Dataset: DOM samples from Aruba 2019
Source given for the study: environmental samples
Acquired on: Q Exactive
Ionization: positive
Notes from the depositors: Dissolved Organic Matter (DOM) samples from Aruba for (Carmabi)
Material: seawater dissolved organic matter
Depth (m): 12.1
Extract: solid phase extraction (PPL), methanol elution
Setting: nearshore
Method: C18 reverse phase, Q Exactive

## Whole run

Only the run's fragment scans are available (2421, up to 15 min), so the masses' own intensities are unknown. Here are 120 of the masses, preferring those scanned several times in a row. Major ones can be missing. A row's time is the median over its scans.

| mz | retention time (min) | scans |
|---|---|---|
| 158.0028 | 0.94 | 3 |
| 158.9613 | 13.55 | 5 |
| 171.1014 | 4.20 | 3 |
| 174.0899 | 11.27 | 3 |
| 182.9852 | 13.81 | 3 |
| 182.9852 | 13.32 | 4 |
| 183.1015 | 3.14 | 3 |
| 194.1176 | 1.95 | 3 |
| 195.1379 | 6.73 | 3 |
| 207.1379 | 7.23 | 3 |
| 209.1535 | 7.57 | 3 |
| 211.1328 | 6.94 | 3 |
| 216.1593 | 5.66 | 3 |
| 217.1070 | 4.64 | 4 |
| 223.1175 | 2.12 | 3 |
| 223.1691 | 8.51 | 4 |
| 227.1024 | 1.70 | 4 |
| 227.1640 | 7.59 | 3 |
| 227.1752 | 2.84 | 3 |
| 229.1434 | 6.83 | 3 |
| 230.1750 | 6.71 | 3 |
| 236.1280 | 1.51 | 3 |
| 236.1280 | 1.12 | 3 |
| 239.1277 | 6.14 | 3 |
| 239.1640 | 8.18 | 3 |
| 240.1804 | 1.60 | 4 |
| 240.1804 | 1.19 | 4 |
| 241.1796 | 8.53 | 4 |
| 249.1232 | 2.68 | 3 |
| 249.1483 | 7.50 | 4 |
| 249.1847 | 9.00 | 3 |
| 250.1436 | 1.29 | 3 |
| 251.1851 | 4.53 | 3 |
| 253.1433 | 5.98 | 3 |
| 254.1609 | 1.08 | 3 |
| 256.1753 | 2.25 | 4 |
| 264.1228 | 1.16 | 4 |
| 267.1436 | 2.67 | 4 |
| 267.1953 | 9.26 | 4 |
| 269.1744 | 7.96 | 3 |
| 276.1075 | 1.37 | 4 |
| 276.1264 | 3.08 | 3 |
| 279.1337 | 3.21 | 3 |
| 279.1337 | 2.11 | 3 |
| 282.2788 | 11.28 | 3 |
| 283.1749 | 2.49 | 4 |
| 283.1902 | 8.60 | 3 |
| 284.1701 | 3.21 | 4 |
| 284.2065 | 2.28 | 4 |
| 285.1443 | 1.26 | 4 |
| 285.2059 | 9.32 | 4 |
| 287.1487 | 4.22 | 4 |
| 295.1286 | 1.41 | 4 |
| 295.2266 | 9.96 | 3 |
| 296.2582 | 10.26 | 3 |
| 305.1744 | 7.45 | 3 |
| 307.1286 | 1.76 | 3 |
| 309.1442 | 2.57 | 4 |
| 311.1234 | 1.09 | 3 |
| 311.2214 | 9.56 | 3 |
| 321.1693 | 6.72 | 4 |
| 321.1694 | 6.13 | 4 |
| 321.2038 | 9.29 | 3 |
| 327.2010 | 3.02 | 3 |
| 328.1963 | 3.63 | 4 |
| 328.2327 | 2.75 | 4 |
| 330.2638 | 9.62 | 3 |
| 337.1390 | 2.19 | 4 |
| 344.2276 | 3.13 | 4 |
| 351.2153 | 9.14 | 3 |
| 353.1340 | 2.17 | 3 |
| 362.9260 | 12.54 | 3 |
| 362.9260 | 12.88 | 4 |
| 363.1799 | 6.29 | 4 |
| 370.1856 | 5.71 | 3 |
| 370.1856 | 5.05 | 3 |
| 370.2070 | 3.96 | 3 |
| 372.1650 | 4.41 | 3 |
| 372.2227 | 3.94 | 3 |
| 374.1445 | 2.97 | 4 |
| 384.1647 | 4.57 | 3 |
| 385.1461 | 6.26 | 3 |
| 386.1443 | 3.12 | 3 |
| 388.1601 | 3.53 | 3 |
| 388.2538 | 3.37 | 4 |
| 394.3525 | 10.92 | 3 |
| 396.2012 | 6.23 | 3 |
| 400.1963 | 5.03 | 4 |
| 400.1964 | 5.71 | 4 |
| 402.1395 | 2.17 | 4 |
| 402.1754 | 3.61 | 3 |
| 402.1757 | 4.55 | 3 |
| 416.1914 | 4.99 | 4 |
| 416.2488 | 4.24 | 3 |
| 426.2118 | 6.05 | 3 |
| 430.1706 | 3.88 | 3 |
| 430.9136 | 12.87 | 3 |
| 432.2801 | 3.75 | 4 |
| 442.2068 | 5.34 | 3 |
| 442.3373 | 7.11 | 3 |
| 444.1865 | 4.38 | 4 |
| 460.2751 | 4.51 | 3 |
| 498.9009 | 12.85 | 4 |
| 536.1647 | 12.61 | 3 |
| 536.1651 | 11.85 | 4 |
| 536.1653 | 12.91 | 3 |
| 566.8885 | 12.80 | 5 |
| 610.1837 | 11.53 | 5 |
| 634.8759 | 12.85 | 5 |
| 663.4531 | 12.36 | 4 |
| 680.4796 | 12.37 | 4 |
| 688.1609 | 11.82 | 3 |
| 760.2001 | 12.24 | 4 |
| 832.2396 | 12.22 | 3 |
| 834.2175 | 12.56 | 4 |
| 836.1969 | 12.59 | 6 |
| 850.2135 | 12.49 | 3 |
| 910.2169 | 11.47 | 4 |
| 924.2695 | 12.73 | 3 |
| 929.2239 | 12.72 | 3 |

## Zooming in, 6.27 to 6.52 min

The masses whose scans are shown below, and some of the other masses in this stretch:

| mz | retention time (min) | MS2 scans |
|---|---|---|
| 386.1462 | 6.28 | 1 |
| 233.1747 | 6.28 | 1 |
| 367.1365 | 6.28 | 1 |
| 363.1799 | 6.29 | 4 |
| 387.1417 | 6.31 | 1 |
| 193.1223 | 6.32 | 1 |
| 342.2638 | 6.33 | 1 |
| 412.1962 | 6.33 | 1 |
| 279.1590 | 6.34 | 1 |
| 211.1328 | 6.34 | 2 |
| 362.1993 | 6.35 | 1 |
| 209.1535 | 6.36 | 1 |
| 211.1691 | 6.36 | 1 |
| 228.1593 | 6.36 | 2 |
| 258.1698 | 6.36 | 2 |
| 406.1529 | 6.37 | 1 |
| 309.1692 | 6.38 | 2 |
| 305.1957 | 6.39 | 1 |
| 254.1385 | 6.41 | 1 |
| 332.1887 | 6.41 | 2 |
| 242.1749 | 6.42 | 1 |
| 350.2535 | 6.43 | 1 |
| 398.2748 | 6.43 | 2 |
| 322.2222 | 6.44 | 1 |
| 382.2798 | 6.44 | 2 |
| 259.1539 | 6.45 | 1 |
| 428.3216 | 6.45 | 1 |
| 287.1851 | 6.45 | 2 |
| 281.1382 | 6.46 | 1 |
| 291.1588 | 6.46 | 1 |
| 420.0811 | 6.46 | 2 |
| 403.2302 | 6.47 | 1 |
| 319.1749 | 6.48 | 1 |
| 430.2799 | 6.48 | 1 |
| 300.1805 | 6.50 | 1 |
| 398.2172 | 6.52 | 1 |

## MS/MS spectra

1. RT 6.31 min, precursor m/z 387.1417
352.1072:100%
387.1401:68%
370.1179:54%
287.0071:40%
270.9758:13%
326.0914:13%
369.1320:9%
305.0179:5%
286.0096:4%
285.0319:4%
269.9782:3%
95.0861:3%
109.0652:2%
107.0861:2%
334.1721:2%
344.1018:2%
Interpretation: Ion formula probably C19H24NaO7+. Another ion of the same compound would help confirm this.

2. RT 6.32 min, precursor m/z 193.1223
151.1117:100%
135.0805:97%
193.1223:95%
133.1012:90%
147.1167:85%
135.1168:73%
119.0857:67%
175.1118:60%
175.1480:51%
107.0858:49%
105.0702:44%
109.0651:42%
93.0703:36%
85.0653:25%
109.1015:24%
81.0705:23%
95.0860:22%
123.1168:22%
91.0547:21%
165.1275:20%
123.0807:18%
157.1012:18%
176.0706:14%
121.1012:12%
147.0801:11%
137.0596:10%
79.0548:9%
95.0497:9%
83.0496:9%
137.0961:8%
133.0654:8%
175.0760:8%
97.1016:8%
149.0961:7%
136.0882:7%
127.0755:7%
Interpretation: Ion formula C12H17O2+; adduct and structure open.
Peak assignments:
- m/z 193.1223 C12H17O2+ (precursor)
- m/z 175.1118 C12H15O+ loss of H2O
- m/z 165.1275 C11H17O+ loss of CO
- m/z 157.1012 C12H13+ loss of 2 H2O
- m/z 151.1117 C10H15O+ loss of C2H2O
- m/z 149.0961 C10H13O+ loss of C2H4O
- m/z 147.1167 C11H15+ loss of CH2O2
- m/z 147.0801 C10H11O+ loss of C2H6O
- m/z 137.0961 C9H13O+ loss of C3H4O
- m/z 137.0596 C8H9O2+ loss of C4H8
- m/z 135.1168 C10H15+ loss of C2H2O2
- m/z 135.0805 C9H11O+ loss of C3H6O
- m/z 133.1012 C10H13+ loss of C2H4O2
- m/z 133.0654 C9H9O+ loss of C3H8O
- m/z 127.0755 C7H11O2+ loss of C5H6
- m/z 123.1168 C9H15+ loss of C3H2O2
- m/z 123.0807 C8H11O+ loss of C4H6O
- m/z 121.1012 C9H13+ loss of C3H4O2
- m/z 119.0857 C9H11+ loss of C3H6O2
- m/z 109.1015 C8H13+ loss of C4H4O2
- m/z 109.0651 C7H9O+ loss of C5H8O
- m/z 107.0858 C8H11+ loss of C4H6O2
- m/z 105.0702 C8H9+ loss of C4H8O2
- m/z 97.1016 C7H13+ loss of C5H4O2
- m/z 95.0860 C7H11+ loss of C5H6O2
- m/z 95.0497 C6H7O+ loss of C6H10O
- m/z 93.0703 C7H9+ loss of C5H8O2
- m/z 91.0547 C7H7+ loss of C5H10O2
- m/z 85.0653 C5H9O+ loss of C7H8O
- m/z 83.0496 C5H7O+ loss of C7H10O
- m/z 81.0705 C6H9+ loss of C6H8O2
- m/z 79.0548 C6H7+ loss of C6H10O2

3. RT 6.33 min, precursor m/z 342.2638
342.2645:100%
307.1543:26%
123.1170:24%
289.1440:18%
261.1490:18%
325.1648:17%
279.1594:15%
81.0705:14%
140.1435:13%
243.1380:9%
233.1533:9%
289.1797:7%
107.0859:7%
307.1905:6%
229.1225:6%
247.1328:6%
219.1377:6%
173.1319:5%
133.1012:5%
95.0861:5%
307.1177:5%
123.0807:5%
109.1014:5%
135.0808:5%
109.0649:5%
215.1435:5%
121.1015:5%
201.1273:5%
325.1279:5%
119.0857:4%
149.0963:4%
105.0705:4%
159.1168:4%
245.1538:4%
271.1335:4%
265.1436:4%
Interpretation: Ion formula probably C19H36NO4+.

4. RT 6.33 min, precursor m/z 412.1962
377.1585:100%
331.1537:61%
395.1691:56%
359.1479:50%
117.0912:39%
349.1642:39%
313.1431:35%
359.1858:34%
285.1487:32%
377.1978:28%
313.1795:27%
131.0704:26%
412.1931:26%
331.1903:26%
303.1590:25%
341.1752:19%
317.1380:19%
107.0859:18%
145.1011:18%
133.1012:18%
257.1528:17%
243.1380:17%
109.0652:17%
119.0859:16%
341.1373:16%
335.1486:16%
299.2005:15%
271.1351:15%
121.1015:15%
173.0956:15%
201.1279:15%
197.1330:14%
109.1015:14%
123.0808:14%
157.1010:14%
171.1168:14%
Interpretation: Ion C20H30NO8+, likely [M+NH4]+ of C20H26O8; structure open.
Peak assignments:
- m/z 412.1931 C20H30NO8+ (precursor)
- m/z 349.1642 C19H25O6+ loss of CH5NO2
- m/z 335.1486 C18H23O6+ loss of C2H7NO2
- m/z 331.1537 C19H23O5+
- m/z 317.1380 C18H21O5+
- m/z 313.1431 C19H21O4+
- m/z 303.1590 C18H23O4+ loss of C2H7NO4
- m/z 285.1487 C18H21O3+
- m/z 243.1380 C16H19O2+ loss of C4H11NO6
- m/z 201.1279 C14H17O+
- m/z 197.1330 C15H17+
- m/z 173.0956 C12H13O+
- m/z 171.1168 C13H15+
- m/z 157.1010 C12H13+
- m/z 145.1011 C11H13+
- m/z 133.1012 C10H13+
- m/z 131.0704 C6H11O3+
- m/z 123.0808 C8H11O+
- m/z 121.1015 C9H13+
- m/z 119.0859 C9H11+
- m/z 117.0912 C6H13O2+
- m/z 109.1015 C8H13+
- m/z 109.0652 C7H9O+
- m/z 107.0859 C8H11+

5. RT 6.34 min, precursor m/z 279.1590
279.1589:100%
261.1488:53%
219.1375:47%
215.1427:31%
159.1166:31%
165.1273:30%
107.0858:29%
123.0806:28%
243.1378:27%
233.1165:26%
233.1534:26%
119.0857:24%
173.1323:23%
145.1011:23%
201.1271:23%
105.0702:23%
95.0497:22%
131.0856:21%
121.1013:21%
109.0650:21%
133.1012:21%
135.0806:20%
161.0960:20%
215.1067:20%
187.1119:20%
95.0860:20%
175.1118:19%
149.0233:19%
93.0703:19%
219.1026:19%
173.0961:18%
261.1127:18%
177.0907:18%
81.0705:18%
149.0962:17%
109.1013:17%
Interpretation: Ion formula C16H23O4+; adduct and structure open.
Peak assignments:
- m/z 279.1589 C16H23O4+ (precursor)
- m/z 261.1488 C16H21O3+ loss of H2O
- m/z 243.1378 C16H19O2+ loss of 2 H2O
- m/z 233.1534 C15H21O2+ loss of CH2O2
- m/z 219.1375 C14H19O2+ loss of C2H4O2
- m/z 219.1026 C13H15O3+ loss of C3H8O
- m/z 215.1427 C15H19O+ loss of CH2O2 + H2O
- m/z 215.1067 C14H15O2+
- m/z 201.1271 C14H17O+ loss of C2H6O3
- m/z 187.1119 C13H15O+ loss of C3H8O3
- m/z 177.0907 C11H13O2+ loss of C5H10O2
- m/z 175.1118 C12H15O+ loss of C4H8O3
- m/z 173.1323 C13H17+ loss of C3H6O4
- m/z 173.0961 C12H13O+ loss of C4H10O3
- m/z 165.1273 C11H17O+ loss of C5H6O3
- m/z 161.0960 C11H13O+ loss of C5H10O3
- m/z 159.1166 C12H15+ loss of C4H8O4
- m/z 149.0962 C10H13O+ loss of C6H10O3
- m/z 149.0233 C8H5O3+ loss of C8H18O
- m/z 145.1011 C11H13+ loss of C5H10O4
- m/z 135.0806 C9H11O+ loss of C7H12O3
- m/z 133.1012 C10H13+ loss of C6H10O4
- m/z 131.0856 C10H11+ loss of C6H12O4
- m/z 123.0806 C8H11O+ loss of C8H12O3
- m/z 121.1013 C9H13+ loss of C7H10O4
- m/z 119.0857 C9H11+ loss of C7H12O4
- m/z 109.1013 C8H13+ loss of C8H10O4
- m/z 109.0650 C7H9O+ loss of C9H14O3
- m/z 107.0858 C8H11+ loss of C8H12O4
- m/z 105.0702 C8H9+ loss of C8H14O4
- m/z 95.0860 C7H11+ loss of C9H12O4
- m/z 95.0497 C6H7O+ loss of C10H16O3
- m/z 93.0703 C7H9+ loss of C9H14O4
- m/z 81.0705 C6H9+ loss of C10H14O4

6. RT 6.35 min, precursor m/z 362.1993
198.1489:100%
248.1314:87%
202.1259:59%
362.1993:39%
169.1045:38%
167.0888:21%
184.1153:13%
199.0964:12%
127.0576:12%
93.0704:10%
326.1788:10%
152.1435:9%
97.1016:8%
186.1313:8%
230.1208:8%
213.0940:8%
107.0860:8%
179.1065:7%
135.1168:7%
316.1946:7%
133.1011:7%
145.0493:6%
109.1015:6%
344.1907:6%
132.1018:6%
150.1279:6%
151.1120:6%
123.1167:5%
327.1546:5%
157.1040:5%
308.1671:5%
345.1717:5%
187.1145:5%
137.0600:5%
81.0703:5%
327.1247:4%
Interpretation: Ion C17H32NO5S+, likely [M+H]+ of C17H31NO5S; structure open. Class: Carboxylic acids and derivatives.
Peak assignments:
- m/z 362.1993 C17H32NO5S+ (precursor)
- m/z 326.1788 C17H28NO3S+ loss of 2 H2O
- m/z 316.1946 C16H30NO3S+ loss of CH2O2
- m/z 248.1314 C11H22NO3S+ loss of C6H10O2
- m/z 230.1208 C11H20NO2S+ loss of C6H12O3
- m/z 213.0940 C11H17O2S+ loss of C6H15NO3
- m/z 202.1259 C10H20NOS+ loss of C7H12O4
- m/z 199.0964 C10H15O4+ loss of C7H17NOS
- m/z 198.1489 C11H20NO2+ loss of C6H12O3S
- m/z 187.1145 C10H19OS+ loss of C7H13NO4
- m/z 186.1313 C10H20NS+ loss of C7H12O5
- m/z 184.1153 C10H18NS+ loss of C7H14O5
- m/z 179.1065 C11H15O2+
- m/z 169.1045 C10H17S+ loss of C7H15NO5
- m/z 167.0888 C10H15S+ loss of C7H17NO5
- m/z 157.1040 C9H17S+
- m/z 152.1435 C10H18N+
- m/z 151.1120 C10H15O+
- m/z 150.1279 C10H16N+
- m/z 145.0493 C6H9O4+
- m/z 137.0600 C8H9O2+
- m/z 135.1168 C10H15+
- m/z 133.1011 C10H13+
- m/z 132.1018 C6H14NO2+
- m/z 127.0576 C7H11S+
- m/z 123.1167 C9H15+
- m/z 109.1015 C8H13+
- m/z 107.0860 C8H11+
- m/z 97.1016 C7H13+
- m/z 93.0704 C7H9+
- m/z 81.0703 C6H9+

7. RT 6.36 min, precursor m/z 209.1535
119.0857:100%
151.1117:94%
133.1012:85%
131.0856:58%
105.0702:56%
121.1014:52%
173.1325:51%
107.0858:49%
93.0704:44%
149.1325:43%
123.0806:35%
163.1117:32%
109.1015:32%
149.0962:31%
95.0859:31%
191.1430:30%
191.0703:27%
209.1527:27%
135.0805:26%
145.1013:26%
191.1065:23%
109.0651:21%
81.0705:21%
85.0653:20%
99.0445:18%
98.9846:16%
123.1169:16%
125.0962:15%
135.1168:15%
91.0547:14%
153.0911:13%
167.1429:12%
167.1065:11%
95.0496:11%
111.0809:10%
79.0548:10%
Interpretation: Ion formula C13H21O2+; adduct and structure open.
Peak assignments:
- m/z 209.1527 C13H21O2+ (precursor)
- m/z 191.1430 C13H19O+ loss of H2O
- m/z 173.1325 C13H17+ loss of 2 H2O
- m/z 167.1429 C11H19O+ loss of C2H2O
- m/z 167.1065 C10H15O2+ loss of C3H6
- m/z 163.1117 C11H15O+ loss of C2H6O
- m/z 153.0911 C9H13O2+ loss of C4H8
- m/z 151.1117 C10H15O+ loss of C3H6O
- m/z 149.1325 C11H17+ loss of C2H4O2
- m/z 149.0962 C10H13O+ loss of C3H8O
- m/z 145.1013 C11H13+
- m/z 135.1168 C10H15+ loss of C3H6O2
- m/z 135.0805 C9H11O+ loss of C4H10O
- m/z 133.1012 C10H13+ loss of C3H8O2
- m/z 131.0856 C10H11+
- m/z 125.0962 C8H13O+ loss of C5H8O
- m/z 123.1169 C9H15+ loss of C4H6O2
- m/z 123.0806 C8H11O+ loss of C5H10O
- m/z 121.1014 C9H13+ loss of C4H8O2
- m/z 119.0857 C9H11+ loss of C4H10O2
- m/z 111.0809 C7H11O+ loss of C6H10O
- m/z 109.1015 C8H13+ loss of C5H8O2
- m/z 109.0651 C7H9O+ loss of C6H12O
- m/z 107.0858 C8H11+ loss of C5H10O2
- m/z 105.0702 C8H9+ loss of C5H12O2
- m/z 99.0445 C5H7O2+ loss of C8H14
- m/z 95.0859 C7H11+ loss of C6H10O2
- m/z 95.0496 C6H7O+ loss of C7H14O
- m/z 93.0704 C7H9+ loss of C6H12O2
- m/z 91.0547 C7H7+ loss of C6H14O2
- m/z 85.0653 C5H9O+ loss of C8H12O
- m/z 81.0705 C6H9+ loss of C7H12O2
- m/z 79.0548 C6H7+ loss of C7H14O2

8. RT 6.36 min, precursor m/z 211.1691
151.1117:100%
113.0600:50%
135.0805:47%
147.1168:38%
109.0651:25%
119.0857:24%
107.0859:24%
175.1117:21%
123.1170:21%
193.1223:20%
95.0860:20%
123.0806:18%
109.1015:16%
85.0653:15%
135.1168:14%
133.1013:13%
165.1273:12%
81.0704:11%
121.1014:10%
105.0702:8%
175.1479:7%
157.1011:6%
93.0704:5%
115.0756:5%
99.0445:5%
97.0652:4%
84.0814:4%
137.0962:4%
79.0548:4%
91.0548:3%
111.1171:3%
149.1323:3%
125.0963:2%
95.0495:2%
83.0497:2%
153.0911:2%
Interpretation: Ion C13H23O2+, likely [M+H]+ of C13H22O2; structure open.
Peak assignments:
- m/z 175.1479 C13H19+ loss of 2 H2O
- m/z 165.1273 C11H17O+ loss of C2H6O
- m/z 151.1117 C10H15O+ loss of C3H8O
- m/z 147.1168 C11H15+
- m/z 135.1168 C10H15+ loss of C3H8O2
- m/z 133.1013 C10H13+
- m/z 123.1170 C9H15+ loss of C4H8O2
- m/z 123.0806 C8H11O+ loss of C5H12O
- m/z 121.1014 C9H13+ loss of C4H10O2
- m/z 115.0756 C6H11O2+ loss of C7H12
- m/z 113.0600 C6H9O2+ loss of C7H14
- m/z 109.1015 C8H13+ loss of C5H10O2
- m/z 109.0651 C7H9O+ loss of C6H14O
- m/z 107.0859 C8H11+ loss of C5H12O2
- m/z 105.0702 C8H9+
- m/z 99.0445 C5H7O2+ loss of C8H16
- m/z 97.0652 C6H9O+ loss of C7H14O
- m/z 95.0860 C7H11+ loss of C6H12O2
- m/z 93.0704 C7H9+ loss of C6H14O2
- m/z 85.0653 C5H9O+ loss of C8H14O
- m/z 81.0704 C6H9+ loss of C7H14O2

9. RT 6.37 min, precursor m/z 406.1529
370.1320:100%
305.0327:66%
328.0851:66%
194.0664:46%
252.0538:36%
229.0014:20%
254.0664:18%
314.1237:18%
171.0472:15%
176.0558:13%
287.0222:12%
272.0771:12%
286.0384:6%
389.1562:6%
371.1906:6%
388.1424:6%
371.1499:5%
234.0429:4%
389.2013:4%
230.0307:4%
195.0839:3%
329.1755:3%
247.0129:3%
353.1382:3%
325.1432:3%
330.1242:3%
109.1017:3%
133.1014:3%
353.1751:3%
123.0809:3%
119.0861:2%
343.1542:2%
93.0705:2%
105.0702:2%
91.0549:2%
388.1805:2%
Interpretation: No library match. Formula candidates: C17H28NO8S+, score 0.60. Under C17H28NO8S+: assigned product ions: 388.1424 C17H26NO7S+, 370.1320 C17H24NO6S+, 328.0851 C14H18NO6S+, 314.1237 C14H20NO7+, 305.0327 C11H13O8S+, 272.0771 C11H14NO7+, 254.0664 C11H12NO6+, 252.0538 C8H14NO6S+, 234.0429 C8H12NO5S+, 229.0014 C5H9O8S+, 194.0664 C6H12NO6+, 176.0558 C6H10NO5+, 171.0472 C8H11O2S+. Precursor loses 2 H2O to 370.1320.

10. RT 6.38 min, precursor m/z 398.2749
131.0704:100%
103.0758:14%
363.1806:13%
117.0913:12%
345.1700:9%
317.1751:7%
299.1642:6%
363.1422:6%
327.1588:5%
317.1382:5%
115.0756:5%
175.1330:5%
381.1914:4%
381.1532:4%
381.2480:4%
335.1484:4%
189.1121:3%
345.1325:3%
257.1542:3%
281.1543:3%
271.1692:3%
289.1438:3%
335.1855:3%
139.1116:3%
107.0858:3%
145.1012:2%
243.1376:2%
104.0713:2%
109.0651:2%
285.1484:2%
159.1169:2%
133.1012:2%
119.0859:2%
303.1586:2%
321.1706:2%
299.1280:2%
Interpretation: Ion C18H40NO8+, likely [M+NH4]+ of C18H36O8; structure open. A better scan would help confirm this.
Peak assignments:
- m/z 381.2480 C18H37O8+ loss of NH3
- m/z 175.1330 C9H19O3+
- m/z 131.0704 C6H11O3+
- m/z 117.0913 C6H13O2+
- m/z 115.0756 C6H11O2+
- m/z 103.0758 C5H11O2+
Candidates for C18H36O8 [M+NH4]+, with the chance of each:
- CC(O)COC(C)COC(C)COC(C)COC(C)COC(C)C(=O)O (in silico), p=0.11
- CC(O)COC(C)COC(C)COC(C)C(=O)OC(C)COC(C)CO, p=0.03
- none of these, p=0.86

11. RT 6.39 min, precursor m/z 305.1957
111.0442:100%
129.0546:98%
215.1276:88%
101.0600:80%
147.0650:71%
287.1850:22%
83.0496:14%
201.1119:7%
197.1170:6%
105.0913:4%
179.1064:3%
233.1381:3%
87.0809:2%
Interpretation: Ion C15H29O6+, likely [M+H]+ of C15H28O6; structure open. Class: Fatty Acyls.
Peak assignments:
- m/z 287.1850 C15H27O5+ loss of H2O
- m/z 215.1276 C11H19O4+ loss of C4H10O2
- m/z 201.1119 C10H17O4+ loss of C5H12O2
- m/z 147.0650 C6H11O4+ loss of C9H18O2
- m/z 129.0546 C6H9O3+ loss of C9H20O3
- m/z 111.0442 C6H7O2+
- m/z 105.0913 C5H13O2+
- m/z 101.0600 C5H9O2+
- m/z 83.0496 C5H7O+
Candidates for C15H28O6 [M+H]+, with the chance of each:
- CC(C)(CO)COC(=O)CCCCC(=O)OCCCCO (in silico), p=0.09
- O=C(CCCCC(=O)OCCCCCO)OCCCCO (in silico), p=0.06
- none of these, p=0.85

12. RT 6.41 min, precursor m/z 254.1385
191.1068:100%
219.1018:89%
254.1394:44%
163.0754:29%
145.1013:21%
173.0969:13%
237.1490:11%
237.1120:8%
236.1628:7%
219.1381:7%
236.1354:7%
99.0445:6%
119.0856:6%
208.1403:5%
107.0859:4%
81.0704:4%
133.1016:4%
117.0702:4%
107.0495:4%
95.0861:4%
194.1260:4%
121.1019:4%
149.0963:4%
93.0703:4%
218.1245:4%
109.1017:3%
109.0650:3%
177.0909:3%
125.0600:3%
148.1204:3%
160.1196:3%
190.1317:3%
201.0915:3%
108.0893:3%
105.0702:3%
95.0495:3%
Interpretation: Likely Ibuprofen carboxy acid, CC(Cc1ccc(C(C)C(=O)O)cc1)C(=O)O (C13H16O4, [M+NH4]+).
Peak assignments:
- m/z 254.1394 C13H20NO4+ (precursor)
- m/z 237.1120 C13H17O4+ loss of NH3
- m/z 219.1018 C13H15O3+ loss of H2O + NH3
- m/z 191.1068 C12H15O2+ loss of CH5NO2
- m/z 173.0969 C12H13O+
- m/z 163.0754 C10H11O2+ loss of C3H9NO2
- m/z 145.1013 C11H13+ loss of C2H7NO4
- m/z 119.0856 C9H11+ loss of C4H9NO4
- m/z 107.0859 C8H11+ loss of C5H9NO4
- m/z 99.0445 C5H7O2+ loss of C8H13NO2
- m/z 81.0704 C6H9+ loss of C7H11NO4
Candidates for C13H16O4 [M+NH4]+, with the chance of each:
- Ibuprofen carboxy acid, CC(Cc1ccc(C(C)C(=O)O)cc1)C(=O)O, p=0.78
- none of these, p=0.22

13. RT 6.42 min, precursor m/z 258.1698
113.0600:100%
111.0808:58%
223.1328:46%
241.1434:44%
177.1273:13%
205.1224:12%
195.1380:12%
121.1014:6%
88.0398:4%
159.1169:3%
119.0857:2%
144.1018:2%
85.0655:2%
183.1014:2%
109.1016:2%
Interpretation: Ion formula C13H24NO4+; adduct and structure open.
Peak assignments:
- m/z 241.1434 C13H21O4+ loss of NH3
- m/z 223.1328 C13H19O3+ loss of H2O + NH3
- m/z 205.1224 C13H17O2+ loss of 2 H2O + NH3
- m/z 195.1380 C12H19O2+ loss of CH5NO2
- m/z 177.1273 C12H17O+
- m/z 121.1014 C9H13+ loss of C4H11NO4
- m/z 113.0600 C6H9O2+ loss of C7H15NO2
- m/z 111.0808 C7H11O+ loss of C6H13NO3

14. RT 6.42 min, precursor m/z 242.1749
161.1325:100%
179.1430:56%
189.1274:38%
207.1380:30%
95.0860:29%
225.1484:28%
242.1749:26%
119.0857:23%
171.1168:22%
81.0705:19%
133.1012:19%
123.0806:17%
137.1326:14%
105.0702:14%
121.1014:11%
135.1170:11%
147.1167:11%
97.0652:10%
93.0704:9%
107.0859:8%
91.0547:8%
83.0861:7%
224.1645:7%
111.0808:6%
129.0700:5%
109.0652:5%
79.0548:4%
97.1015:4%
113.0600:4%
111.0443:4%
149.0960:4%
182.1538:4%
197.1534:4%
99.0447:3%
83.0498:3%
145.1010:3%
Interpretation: Ion formula C13H24NO3+; adduct and structure open.
Peak assignments:
- m/z 242.1749 C13H24NO3+ (precursor)
- m/z 225.1484 C13H21O3+ loss of NH3
- m/z 224.1645 C13H22NO2+ loss of H2O
- m/z 207.1380 C13H19O2+ loss of H2O + NH3
- m/z 189.1274 C13H17O+ loss of 2 H2O + NH3
- m/z 179.1430 C12H19O+ loss of CH5NO2
- m/z 171.1168 C13H15+
- m/z 161.1325 C12H17+
- m/z 147.1167 C11H15+
- m/z 137.1326 C10H17+ loss of C3H7NO3
- m/z 135.1170 C10H15+ loss of C3H9NO3
- m/z 133.1012 C10H13+
- m/z 129.0700 C10H9+
- m/z 123.0806 C8H11O+ loss of C5H13NO2
- m/z 121.1014 C9H13+ loss of C4H11NO3
- m/z 119.0857 C9H11+
- m/z 113.0600 C6H9O2+ loss of C7H15NO
- m/z 111.0808 C7H11O+ loss of C6H13NO2
- m/z 111.0443 C6H7O2+ loss of C7H17NO
- m/z 109.0652 C7H9O+ loss of C6H15NO2
- m/z 107.0859 C8H11+ loss of C5H13NO3
- m/z 105.0702 C8H9+
- m/z 97.1015 C7H13+ loss of C6H11NO3
- m/z 97.0652 C6H9O+ loss of C7H15NO2
- m/z 95.0860 C7H11+ loss of C6H13NO3
- m/z 93.0704 C7H9+ loss of C6H15NO3
- m/z 91.0547 C7H7+
- m/z 83.0861 C6H11+ loss of C7H13NO3
- m/z 81.0705 C6H9+ loss of C7H15NO3
- m/z 79.0548 C6H7+ loss of C7H17NO3

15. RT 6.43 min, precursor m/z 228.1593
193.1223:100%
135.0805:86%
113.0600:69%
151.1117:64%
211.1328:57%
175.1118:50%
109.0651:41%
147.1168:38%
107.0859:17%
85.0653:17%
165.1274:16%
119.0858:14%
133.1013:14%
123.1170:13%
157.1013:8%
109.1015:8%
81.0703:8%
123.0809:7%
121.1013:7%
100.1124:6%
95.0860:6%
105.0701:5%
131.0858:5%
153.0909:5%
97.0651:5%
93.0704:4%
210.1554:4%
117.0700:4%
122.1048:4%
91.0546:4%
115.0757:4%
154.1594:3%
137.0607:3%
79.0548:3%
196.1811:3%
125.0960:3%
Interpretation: Ion formula C12H22NO3+; adduct and structure open.
Peak assignments:
- m/z 211.1328 C12H19O3+ loss of NH3
- m/z 193.1223 C12H17O2+ loss of H2O + NH3
- m/z 175.1118 C12H15O+ loss of 2 H2O + NH3
- m/z 165.1274 C11H17O+ loss of CH5NO2
- m/z 157.1013 C12H13+
- m/z 153.0909 C9H13O2+ loss of C3H9NO
- m/z 151.1117 C10H15O+ loss of C2H7NO2
- m/z 147.1168 C11H15+
- m/z 135.0805 C9H11O+
- m/z 133.1013 C10H13+
- m/z 131.0858 C10H11+
- m/z 123.1170 C9H15+ loss of C3H7NO3
- m/z 123.0809 C8H11O+ loss of C4H11NO2
- m/z 121.1013 C9H13+ loss of C3H9NO3
- m/z 119.0858 C9H11+
- m/z 117.0700 C9H9+
- m/z 113.0600 C6H9O2+ loss of C6H13NO
- m/z 109.1015 C8H13+ loss of C4H9NO3
- m/z 109.0651 C7H9O+ loss of C5H13NO2
- m/z 107.0859 C8H11+ loss of C4H11NO3
- m/z 105.0701 C8H9+
- m/z 97.0651 C6H9O+ loss of C6H13NO2
- m/z 95.0860 C7H11+ loss of C5H11NO3
- m/z 93.0704 C7H9+ loss of C5H13NO3
- m/z 85.0653 C5H9O+ loss of C7H13NO2
- m/z 81.0703 C6H9+ loss of C6H13NO3

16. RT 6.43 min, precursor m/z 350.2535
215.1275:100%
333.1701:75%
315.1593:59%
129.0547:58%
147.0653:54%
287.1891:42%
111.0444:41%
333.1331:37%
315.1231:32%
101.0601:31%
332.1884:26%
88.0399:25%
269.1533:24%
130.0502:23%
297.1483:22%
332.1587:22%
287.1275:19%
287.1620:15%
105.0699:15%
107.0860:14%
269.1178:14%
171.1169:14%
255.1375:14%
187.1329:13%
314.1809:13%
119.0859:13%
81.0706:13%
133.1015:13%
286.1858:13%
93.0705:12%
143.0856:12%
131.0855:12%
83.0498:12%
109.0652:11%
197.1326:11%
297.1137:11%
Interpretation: Ion formula C17H36NO6+; adduct and structure open. A better scan would help confirm this. Much of the strong signal is not assigned to this ion.

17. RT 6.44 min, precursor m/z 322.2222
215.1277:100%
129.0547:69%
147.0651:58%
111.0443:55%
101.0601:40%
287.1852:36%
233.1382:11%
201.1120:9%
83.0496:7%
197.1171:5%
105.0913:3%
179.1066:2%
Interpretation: Comes out with scan 11, and together they fit one molecule, C15H28O6, as [M+H]+ there and [M+NH4]+ here. The ion is then C15H32NO6+.
Peak assignments:
- m/z 287.1852 C15H27O5+ loss of H2O + NH3
- m/z 233.1382 C11H21O5+ loss of C4H11NO
- m/z 147.0651 C6H11O4+ loss of C9H21NO2
- m/z 129.0547 C6H9O3+
- m/z 111.0443 C6H7O2+
- m/z 101.0601 C5H9O2+
- m/z 83.0496 C5H7O+

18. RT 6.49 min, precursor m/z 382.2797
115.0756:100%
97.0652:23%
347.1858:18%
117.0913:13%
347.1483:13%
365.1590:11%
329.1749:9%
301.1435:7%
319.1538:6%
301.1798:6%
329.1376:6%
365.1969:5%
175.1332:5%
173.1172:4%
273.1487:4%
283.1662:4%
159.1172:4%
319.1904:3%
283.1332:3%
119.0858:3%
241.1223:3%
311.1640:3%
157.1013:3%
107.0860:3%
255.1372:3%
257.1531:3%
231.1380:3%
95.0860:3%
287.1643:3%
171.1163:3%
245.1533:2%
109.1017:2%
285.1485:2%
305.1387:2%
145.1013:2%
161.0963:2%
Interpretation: Ion C18H40NO7+, likely [M+NH4]+ of C18H36O7; structure open.
Peak assignments:
- m/z 175.1332 C9H19O3+
- m/z 117.0913 C6H13O2+
- m/z 115.0756 C6H11O2+
- m/z 97.0652 C6H9O+

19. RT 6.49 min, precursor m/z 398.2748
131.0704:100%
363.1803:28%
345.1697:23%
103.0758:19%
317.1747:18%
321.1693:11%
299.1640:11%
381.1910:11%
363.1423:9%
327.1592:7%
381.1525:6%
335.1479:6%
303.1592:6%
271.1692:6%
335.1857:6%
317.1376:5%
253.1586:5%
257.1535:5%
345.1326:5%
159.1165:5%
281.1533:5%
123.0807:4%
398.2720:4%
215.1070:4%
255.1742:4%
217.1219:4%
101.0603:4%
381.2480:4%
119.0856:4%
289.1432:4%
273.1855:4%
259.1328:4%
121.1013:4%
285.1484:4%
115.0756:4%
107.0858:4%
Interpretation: Ion C18H40NO8+, likely [M+NH4]+ of C18H36O8; structure open.
Peak assignments:
- m/z 398.2720 C18H40NO8+ (precursor)
- m/z 217.1219 C14H17O2+
- m/z 215.1070 C14H15O2+
- m/z 159.1165 C12H15+
- m/z 131.0704 C6H11O3+
- m/z 123.0807 C8H11O+
- m/z 103.0758 C5H11O2+
Candidates for C18H36O8 [M+NH4]+, with the chance of each:
- CC(O)COC(C)COC(C)COC(C)COC(C)COC(C)C(=O)O (in silico), p=0.13
- CC(O)COC(C)COC(C)COC(C)C(=O)OC(C)COC(C)CO, p=0.04
- none of these, p=0.83

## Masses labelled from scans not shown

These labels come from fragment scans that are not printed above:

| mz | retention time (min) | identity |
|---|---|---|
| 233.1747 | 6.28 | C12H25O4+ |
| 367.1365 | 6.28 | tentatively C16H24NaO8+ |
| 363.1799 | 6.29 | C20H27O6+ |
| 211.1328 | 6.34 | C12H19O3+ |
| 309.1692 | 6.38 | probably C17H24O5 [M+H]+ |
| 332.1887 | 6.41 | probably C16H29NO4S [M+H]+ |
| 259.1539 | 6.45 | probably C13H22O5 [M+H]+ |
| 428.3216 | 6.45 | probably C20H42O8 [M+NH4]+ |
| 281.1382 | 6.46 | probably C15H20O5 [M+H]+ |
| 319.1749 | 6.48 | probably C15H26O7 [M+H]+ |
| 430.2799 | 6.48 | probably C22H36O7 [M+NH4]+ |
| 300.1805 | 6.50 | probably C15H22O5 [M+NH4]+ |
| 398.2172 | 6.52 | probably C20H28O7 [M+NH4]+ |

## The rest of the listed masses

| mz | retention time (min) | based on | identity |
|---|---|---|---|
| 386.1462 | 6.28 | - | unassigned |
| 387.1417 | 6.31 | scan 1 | tentatively C19H24NaO7+ |
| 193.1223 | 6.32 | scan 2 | C12H17O2+ |
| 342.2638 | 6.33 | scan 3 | tentatively C19H36NO4+ |
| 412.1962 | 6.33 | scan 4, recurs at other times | probably C20H26O8 [M+NH4]+ (perhaps background, or a peak's tail) |
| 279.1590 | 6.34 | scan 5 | C16H23O4+ |
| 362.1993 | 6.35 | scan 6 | probably C17H31NO5S [M+H]+ |
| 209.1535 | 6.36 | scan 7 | C13H21O2+ |
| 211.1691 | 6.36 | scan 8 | probably C13H22O2 [M+H]+ |
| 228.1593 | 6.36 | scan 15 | C12H22NO3+ |
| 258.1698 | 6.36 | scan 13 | C13H24NO4+ |
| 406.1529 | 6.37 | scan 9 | unassigned |
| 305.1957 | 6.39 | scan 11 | probably C15H28O6 [M+H]+ |
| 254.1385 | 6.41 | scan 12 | likely Ibuprofen carboxy acid, C13H16O4 [M+NH4]+ |
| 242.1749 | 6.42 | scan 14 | C13H24NO3+ |
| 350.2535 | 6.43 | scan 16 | probably C17H36NO6+ (the spectrum may be mixed) |
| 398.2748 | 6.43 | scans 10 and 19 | probably C18H36O8 [M+NH4]+ |
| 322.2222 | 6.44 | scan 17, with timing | probably [M+NH4]+ of the molecule that gives 305.1957 (C15H28O6) |
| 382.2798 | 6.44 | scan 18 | probably C18H36O7 [M+NH4]+ |
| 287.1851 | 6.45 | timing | probably [M+H-H2O]+ of the molecule that gives 305.1957 (C15H28O6) |
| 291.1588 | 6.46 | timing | probably [M+H-H2O]+ of the molecule that gives 309.1692 (C17H24O5) |
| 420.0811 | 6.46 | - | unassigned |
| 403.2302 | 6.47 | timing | probably [M+Na]+ of the molecule that gives 398.2748 (C18H36O8) |

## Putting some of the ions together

- At 6.38 min, 2 masses probably come from one molecule, C17H24O5: 309.1692 [M+H]+ and 291.1588 [M+H-H2O]+.
- At 6.39 min, 3 masses probably come from one molecule, C15H28O6: 305.1957 [M+H]+, 322.2222 [M+NH4]+ and 287.1851 [M+H-H2O]+.
- At 6.43 min, 2 masses probably come from one molecule, C18H36O8: 398.2748 [M+NH4]+ and 403.2302 [M+Na]+.